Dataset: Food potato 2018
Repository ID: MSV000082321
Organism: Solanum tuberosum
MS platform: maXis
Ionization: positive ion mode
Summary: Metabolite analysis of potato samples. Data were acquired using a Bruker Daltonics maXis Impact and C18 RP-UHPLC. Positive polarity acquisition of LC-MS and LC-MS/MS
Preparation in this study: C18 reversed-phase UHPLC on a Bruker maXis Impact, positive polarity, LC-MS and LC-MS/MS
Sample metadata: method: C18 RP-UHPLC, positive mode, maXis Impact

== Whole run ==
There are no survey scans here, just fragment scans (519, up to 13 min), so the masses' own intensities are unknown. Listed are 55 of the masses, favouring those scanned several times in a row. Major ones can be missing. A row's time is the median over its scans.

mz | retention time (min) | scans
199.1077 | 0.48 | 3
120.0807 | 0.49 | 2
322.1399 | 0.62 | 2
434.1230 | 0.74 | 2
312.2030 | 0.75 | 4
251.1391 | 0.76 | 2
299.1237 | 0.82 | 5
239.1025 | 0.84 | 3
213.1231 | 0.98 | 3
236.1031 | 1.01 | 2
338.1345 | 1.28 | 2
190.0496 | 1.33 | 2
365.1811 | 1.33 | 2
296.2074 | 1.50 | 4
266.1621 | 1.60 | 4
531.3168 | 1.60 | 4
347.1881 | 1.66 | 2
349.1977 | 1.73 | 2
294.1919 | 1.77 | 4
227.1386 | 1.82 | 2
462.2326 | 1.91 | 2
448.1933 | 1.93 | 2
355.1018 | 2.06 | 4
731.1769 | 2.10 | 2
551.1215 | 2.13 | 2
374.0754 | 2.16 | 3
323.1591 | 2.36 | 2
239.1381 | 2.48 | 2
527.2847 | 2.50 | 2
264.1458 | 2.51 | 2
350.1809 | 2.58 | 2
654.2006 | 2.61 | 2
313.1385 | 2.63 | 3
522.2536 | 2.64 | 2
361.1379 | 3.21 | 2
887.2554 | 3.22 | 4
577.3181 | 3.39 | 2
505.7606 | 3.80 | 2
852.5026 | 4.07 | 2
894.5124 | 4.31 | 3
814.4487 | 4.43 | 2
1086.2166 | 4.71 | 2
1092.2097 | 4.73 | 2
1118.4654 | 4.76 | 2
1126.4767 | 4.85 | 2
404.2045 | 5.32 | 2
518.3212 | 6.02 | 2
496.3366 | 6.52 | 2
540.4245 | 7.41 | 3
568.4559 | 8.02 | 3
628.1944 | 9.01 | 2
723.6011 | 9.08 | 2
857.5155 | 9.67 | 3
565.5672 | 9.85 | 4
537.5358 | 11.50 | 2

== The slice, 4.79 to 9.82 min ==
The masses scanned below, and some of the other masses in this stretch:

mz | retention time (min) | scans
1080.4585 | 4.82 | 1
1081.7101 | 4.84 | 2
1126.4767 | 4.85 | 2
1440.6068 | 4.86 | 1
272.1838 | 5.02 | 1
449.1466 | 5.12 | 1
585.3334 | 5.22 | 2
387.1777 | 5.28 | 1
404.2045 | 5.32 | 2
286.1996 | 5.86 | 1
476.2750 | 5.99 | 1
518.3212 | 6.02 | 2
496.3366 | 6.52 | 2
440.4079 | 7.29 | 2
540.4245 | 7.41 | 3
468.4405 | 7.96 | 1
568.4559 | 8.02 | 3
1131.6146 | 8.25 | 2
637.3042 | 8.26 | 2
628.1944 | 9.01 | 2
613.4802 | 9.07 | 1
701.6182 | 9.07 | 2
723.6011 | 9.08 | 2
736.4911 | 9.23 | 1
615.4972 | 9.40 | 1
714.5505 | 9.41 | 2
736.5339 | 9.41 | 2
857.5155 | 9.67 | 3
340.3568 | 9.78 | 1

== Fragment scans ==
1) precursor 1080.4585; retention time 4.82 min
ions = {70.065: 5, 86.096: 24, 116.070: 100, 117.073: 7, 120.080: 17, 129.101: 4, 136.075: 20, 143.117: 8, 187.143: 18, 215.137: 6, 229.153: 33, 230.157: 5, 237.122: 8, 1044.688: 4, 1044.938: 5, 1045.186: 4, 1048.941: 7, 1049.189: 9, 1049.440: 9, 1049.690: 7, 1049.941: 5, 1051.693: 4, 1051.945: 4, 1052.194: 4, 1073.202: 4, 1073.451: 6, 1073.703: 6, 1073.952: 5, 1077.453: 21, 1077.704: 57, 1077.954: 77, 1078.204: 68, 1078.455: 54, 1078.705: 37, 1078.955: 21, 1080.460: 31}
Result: By mass alone: 116.070 C5H10NO2+, 86.096 C5H12N+, 70.065 C4H8N+. Commonly read as 86.096 (leucine or isoleucine immonium), though other structures fit. No confident formula. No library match.

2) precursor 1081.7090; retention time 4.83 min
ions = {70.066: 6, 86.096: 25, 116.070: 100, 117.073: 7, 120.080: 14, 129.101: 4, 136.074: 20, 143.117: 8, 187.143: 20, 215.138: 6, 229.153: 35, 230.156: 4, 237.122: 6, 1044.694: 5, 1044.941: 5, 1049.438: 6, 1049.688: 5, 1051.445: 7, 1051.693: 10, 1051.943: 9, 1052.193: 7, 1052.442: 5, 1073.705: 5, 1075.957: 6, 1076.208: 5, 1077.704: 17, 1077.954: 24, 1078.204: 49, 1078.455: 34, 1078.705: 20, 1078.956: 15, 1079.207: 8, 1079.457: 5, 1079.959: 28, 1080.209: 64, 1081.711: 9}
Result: By mass alone: 116.070 C5H10NO2+, 86.096 C5H12N+, 70.066 C4H8N+. Commonly read as 86.096 (leucine or isoleucine immonium), though other structures fit. No confident formula. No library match.

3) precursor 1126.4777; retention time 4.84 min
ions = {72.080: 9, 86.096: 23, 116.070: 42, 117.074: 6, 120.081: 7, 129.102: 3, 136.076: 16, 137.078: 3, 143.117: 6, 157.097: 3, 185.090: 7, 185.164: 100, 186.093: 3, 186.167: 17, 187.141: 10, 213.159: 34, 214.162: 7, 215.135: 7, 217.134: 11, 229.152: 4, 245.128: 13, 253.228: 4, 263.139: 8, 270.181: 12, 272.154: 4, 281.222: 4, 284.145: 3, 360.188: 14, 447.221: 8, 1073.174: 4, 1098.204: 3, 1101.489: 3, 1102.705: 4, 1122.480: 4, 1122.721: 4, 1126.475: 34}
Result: By mass alone: 120.081 C8H10N+, 116.070 C5H10NO2+, 86.096 C5H12N+, 72.080 C4H10N+. Commonly read as 86.096 (leucine or isoleucine immonium), though other structures fit. No confident formula. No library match.

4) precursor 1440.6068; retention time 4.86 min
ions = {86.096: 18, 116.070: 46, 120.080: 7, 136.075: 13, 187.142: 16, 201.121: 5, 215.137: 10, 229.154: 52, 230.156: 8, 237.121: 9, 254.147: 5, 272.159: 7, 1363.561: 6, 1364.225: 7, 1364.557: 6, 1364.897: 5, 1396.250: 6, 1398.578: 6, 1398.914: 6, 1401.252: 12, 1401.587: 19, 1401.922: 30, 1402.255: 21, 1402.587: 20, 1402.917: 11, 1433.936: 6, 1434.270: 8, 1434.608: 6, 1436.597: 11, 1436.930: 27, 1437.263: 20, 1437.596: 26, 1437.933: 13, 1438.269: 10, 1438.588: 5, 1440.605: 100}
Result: By mass alone: 116.070 C5H10NO2+, 86.096 C5H12N+. Commonly read as 86.096 (leucine or isoleucine immonium), though other structures fit. No confident formula. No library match.

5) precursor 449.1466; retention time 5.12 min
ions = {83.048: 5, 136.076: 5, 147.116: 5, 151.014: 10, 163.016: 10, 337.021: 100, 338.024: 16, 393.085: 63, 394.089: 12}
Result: Best ion formula, uncertain: C19H31O8P2+. This scan alone may not settle the call.
Structure candidates for C19H30O8P2 [M+H]+, most likely first: CC(C)(C)c1ccc(OP2(=O)OCC3(COP(=O)(O)OC3)CO2)c(C(C)(C)C)c1: 32%; other: 68%
Peak formulas, by exact mass: 83.048 C5H7O+; 147.116 C11H15+; 151.014 C4H8O4P+; 337.021 C11H15O8P2+ (C8H16 lost); 393.085 C15H23O8P2+ (C4H8 lost)

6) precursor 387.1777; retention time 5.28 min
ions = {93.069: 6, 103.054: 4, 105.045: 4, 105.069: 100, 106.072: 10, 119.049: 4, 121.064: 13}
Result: Tentatively Cc1ccc(C2OC3COC(c4ccc(C)cc4)OC3C(C(O)CO)O2)cc1 (C22H26O6, [M+H]+).
Structure candidates for C22H26O6 [M+H]+, most likely first: Cc1ccc(C2OC3COC(c4ccc(C)cc4)OC3C(C(O)CO)O2)cc1: 65%; Cc1ccccc1C1OC2COC(c3ccccc3C)OC2C(C(O)CO)O1: 3%; other: 32%
Peak formulas, by exact mass: 93.069 C7H9+; 105.069 C8H9+; 119.049 C8H7O+; 121.064 C8H9O+

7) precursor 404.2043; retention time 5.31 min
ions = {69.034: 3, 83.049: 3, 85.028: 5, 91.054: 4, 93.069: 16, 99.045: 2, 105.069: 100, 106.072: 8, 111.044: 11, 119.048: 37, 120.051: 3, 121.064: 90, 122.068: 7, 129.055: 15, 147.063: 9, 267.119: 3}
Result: Comes out with scan 6, and together they fit one molecule, C22H26O6, as [M+H]+ there and [M+NH4]+ here. So this ion is probably C22H30NO6+.
Structure candidates for C22H26O6 [M+NH4]+, most likely first: Cc1ccc(C2OC3COC(c4ccc(C)cc4)OC3C(C(O)CO)O2)cc1: 47%; Cc1ccc(C2OCC(C(O)C(O)C3COC(c4ccc(C)cc4)O3)O2)cc1: 9%; Cc1ccccc1C1OC2COC(c3ccccc3C)OC2C(C(O)CO)O1: 4%; Cc1ccc(C2OCC(C3OC(c4ccc(C)cc4)OC3C(O)CO)O2)cc1: 3%; other: 37%
Peak formulas, by exact mass: 85.028 C4H5O2+; 91.054 C7H7+; 93.069 C7H9+; 105.069 C8H9+; 111.044 C6H7O2+; 119.048 C8H7O+; 121.064 C8H9O+; 129.055 C6H9O3+

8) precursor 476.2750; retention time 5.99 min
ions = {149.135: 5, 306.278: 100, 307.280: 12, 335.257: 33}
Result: Likely the lipid LPE 18:3 (C23H42NO7P, [M+H]+).
Peak formulas, by exact mass: 306.278 C20H36NO+ (C3H7O6P lost); 335.257 C21H35O3+ (C2H8NO4P lost)

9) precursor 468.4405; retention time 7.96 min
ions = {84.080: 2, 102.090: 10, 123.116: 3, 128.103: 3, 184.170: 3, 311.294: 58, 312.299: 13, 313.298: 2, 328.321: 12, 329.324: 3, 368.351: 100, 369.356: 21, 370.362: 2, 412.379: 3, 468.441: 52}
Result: Tentatively CCCCCCCCCCCCCCCCCC(=O)OCCN1C(C)(C)CC(O)CC1(C)C or a related isomer (C29H57NO3, [M+H]+). Likely class: Fatty Acyls.
Peak formulas, by exact mass: 102.090 C5H12NO+; 311.294 C20H39O2+ (C9H19NO lost); 328.321 C20H42NO2+ (C9H16O lost); 368.351 C23H46NO2+ (C6H12O lost); 468.441 C29H58NO3+ precursor

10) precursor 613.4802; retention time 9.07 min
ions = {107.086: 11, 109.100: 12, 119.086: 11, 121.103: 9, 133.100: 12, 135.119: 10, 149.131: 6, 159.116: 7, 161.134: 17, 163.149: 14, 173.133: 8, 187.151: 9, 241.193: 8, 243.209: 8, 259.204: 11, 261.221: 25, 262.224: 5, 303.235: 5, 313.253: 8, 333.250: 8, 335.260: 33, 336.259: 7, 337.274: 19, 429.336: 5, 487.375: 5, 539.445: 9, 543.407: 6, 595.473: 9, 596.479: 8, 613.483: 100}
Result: C39H65O5+; most likely C39H64O5 as [M+H]+. No structure assigned. Likely class: Glycerolipids. This scan alone may not settle the call.
Peak formulas, by exact mass: 107.086 C8H11+; 109.100 C8H13+; 119.086 C9H11+; 133.100 C10H13+; 149.131 C11H17+; 159.116 C12H15+; 163.149 C12H19+; 173.133 C13H17+; 241.193 C18H25+; 243.209 C18H27+; 259.204 C18H27O+; 261.221 C18H29O+; 313.253 C22H33O+; 335.260 C21H35O3+; 337.274 C21H37O3+; 429.336 C28H45O3+ (C11H20O2 lost); 487.375 C31H51O4+ (C8H14O lost); 539.445 C36H59O3+ (C3H6O2 lost); 595.473 C39H63O4+ (H2O lost); 613.483 C39H65O5+ precursor

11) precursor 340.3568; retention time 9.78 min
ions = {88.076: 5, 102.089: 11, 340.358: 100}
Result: C22H46NO+; most likely C22H45NO as [M+H]+. No structure assigned.
Structure candidates for C22H45NO [M+H]+, most likely first: Docosanamide, CCCCCCCCCCCCCCCCCCCCCC(N)=O: 36%; 4-octadecylmorpholine, CCCCCCCCCCCCCCCCCCN1CCOCC1: 7%; other: 57%
Peak formulas, by exact mass: 88.076 C4H10NO+; 102.089 C5H12NO+; 340.358 C22H46NO+ precursor

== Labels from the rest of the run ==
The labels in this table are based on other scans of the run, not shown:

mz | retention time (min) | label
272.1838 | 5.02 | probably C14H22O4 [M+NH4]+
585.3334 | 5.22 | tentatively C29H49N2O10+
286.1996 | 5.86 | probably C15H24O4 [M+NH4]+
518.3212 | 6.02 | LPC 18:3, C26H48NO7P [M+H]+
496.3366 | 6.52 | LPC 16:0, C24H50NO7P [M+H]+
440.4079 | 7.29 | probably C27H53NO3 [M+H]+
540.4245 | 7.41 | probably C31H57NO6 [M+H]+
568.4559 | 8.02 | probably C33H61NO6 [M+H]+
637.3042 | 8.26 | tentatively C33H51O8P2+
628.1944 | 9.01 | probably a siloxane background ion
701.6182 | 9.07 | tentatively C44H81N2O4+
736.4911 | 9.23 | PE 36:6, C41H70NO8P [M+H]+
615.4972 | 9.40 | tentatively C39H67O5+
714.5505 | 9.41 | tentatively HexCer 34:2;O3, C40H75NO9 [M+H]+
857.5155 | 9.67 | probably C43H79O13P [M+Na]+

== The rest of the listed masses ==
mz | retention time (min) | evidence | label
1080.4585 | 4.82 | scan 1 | unassigned
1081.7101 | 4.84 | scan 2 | unassigned
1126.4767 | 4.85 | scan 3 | unassigned
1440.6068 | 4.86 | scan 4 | unassigned
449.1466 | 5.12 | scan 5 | tentatively C19H31O8P2+
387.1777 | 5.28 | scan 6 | tentatively Cc1ccc(C2OC3COC(c4ccc(C)cc4)OC3C(C(O)CO)O2)cc1, C22H26O6 [M+H]+
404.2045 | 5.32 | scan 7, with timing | probably [M+NH4]+ of the molecule that gives 387.1777 (C22H26O6)
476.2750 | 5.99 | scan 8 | likely LPE 18:3, C23H42NO7P [M+H]+
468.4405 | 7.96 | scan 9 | tentatively CCCCCCCCCCCCCCCCCC(=O)OCCN1C(C)(C)CC(O)CC1(C)C or an isomer, C29H57NO3 [M+H]+, usually a lab contaminant
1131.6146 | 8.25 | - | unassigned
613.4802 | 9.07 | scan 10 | probably C39H64O5 [M+H]+
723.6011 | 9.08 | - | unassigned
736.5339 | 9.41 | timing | probably [M+Na]+ of the molecule that gives 714.5505 (tentatively HexCer 34:2;O3)
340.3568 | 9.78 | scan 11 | probably C22H45NO [M+H]+

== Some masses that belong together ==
- At 5.28 min, 2 masses probably come from one molecule, tentatively Cc1ccc(C2OC3COC(c4ccc(C)cc4)OC3C(C(O)CO)O2)cc1 (C22H26O6): 387.1777 [M+H]+ and 404.2045 [M+NH4]+.
- At 9.41 min, 2 masses probably come from one molecule, tentatively HexCer 34:2;O3 (C40H75NO9): 714.5505 [M+H]+ and 736.5339 [M+Na]+.